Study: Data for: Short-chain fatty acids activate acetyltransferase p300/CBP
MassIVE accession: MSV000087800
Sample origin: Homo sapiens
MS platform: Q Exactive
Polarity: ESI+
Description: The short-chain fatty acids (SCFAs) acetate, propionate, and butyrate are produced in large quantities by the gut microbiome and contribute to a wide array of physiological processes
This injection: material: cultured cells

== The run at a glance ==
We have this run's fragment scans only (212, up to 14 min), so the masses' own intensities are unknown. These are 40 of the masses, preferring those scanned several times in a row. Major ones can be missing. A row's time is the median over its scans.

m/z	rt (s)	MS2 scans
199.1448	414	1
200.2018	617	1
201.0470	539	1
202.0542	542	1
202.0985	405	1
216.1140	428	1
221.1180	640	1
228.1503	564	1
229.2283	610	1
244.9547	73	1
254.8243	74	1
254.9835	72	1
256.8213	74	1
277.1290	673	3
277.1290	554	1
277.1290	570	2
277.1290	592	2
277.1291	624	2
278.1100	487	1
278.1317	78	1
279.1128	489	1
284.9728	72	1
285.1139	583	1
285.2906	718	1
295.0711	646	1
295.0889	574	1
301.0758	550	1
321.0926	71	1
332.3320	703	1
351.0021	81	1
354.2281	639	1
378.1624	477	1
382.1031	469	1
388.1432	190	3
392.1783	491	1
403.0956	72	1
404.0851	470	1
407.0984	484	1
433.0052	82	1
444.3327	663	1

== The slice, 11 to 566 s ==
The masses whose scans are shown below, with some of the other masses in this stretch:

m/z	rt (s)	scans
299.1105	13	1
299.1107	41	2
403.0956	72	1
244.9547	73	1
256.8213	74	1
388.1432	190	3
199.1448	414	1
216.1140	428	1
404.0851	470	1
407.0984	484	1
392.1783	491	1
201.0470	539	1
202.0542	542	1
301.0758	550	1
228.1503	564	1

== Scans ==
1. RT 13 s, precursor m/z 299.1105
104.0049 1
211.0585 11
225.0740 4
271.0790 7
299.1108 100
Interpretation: C12H20O7, seen as [M+Na]+; assigned to Triethyl citrate, CCOC(=O)CC(O)(CC(=O)OCC)C(=O)OCC. Estimated probability 0.93.
Peaks: 211.0585 = C8H12NaO5+ loss of C4H8O2 | 225.0740 = C9H14NaO5+ loss of C3H6O2 | 271.0790 = C10H16NaO7+ loss of C2H4 | 299.1108 = C12H20NaO7+ (precursor)
Candidates for C12H20O7 [M+Na]+, with the chance of each: Triethyl citrate, CCOC(=O)CC(O)(CC(=O)OCC)C(=O)OCC (93%) | other (7%)

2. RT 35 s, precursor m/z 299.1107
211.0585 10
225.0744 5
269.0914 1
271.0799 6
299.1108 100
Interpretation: C12H20O7, seen as [M+Na]+; assigned to Triethyl citrate, CCOC(=O)CC(O)(CC(=O)OCC)C(=O)OCC. Estimated probability 0.93.
Peaks: 211.0585 = C8H12NaO5+ loss of C4H8O2 | 225.0744 = C9H14NaO5+ loss of C3H6O2 | 271.0799 = C10H16NaO7+ loss of C2H4 | 299.1108 = C12H20NaO7+ (precursor)
Candidates for C12H20O7 [M+Na]+, with the chance of each: Triethyl citrate, CCOC(=O)CC(O)(CC(=O)OCC)C(=O)OCC (93%) | other (7%)

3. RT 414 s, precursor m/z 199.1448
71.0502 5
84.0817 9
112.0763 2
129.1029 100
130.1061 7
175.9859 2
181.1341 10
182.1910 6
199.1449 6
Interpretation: Likely formula C10H18N2O2 ([M+H]+, ion C10H19N2O2+). Estimated probability 0.97.
Peaks: 71.0502 = C4H7O+ | 84.0817 = C5H10N+ | 129.1029 = C6H13N2O+ loss of C4H6O | 181.1341 = C10H17N2O+ loss of H2O | 199.1449 = C10H19N2O2+ (precursor)
Candidates for C10H18N2O2 [M+H]+, with the chance of each: CCCC(=O)NC1CCCCNC1=O (in silico) (20%) | 2-methyl-N-(2-oxoazepan-3-yl)propanamide, CC(C)C(=O)NC1CCCCNC1=O (7%) | N-(1-formylpiperidin-2-yl)butanamide, CCCC(=O)NC1CCCCN1C=O (4%) | other (69%)

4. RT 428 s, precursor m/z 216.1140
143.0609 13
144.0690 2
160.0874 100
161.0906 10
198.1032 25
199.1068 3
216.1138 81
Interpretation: Likely formula C12H13N3O ([M+H]+, ion C12H14N3O+). Estimated probability 1.00. Class: Quinolines and derivatives.
Peaks: 143.0609 = C9H7N2+ loss of C3H7NO | 160.0874 = C9H10N3+ loss of C3H4O | 198.1032 = C12H12N3+ loss of H2O | 216.1138 = C12H14N3O+ (precursor)
Candidates for C12H13N3O [M+H]+, with the chance of each: CCC(=O)NNc1ccc2ccccc2n1 (in silico) (19%) | other (81%)

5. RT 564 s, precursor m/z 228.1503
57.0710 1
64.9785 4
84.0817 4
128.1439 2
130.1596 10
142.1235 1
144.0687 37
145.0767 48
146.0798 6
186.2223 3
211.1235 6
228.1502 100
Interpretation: Likely formula C14H17N3 ([M+H]+, ion C14H18N3+). Estimated probability 0.98.
Peaks: 84.0817 = C5H10N+ | 144.0687 = C9H8N2+• | 145.0767 = C9H9N2+ loss of C5H9N | 211.1235 = C14H15N2+ loss of NH3 | 228.1502 = C14H18N3+ (precursor)

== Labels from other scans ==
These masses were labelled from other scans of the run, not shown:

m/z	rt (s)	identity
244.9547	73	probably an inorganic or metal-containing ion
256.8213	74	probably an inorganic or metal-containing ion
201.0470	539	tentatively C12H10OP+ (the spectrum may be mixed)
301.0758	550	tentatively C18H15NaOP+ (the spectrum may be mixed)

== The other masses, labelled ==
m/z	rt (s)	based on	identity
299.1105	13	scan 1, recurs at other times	Triethyl citrate, C12H20O7 [M+Na]+, usually a lab contaminant (perhaps background, or a peak's tail)
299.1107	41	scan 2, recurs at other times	Triethyl citrate, C12H20O7 [M+Na]+, usually a lab contaminant (perhaps background, or a peak's tail)
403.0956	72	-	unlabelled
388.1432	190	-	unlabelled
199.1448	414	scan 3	probably C10H18N2O2 [M+H]+
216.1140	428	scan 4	probably C12H13N3O [M+H]+
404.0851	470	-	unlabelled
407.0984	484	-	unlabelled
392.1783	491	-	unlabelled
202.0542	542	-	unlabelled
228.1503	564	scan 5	probably C14H17N3 [M+H]+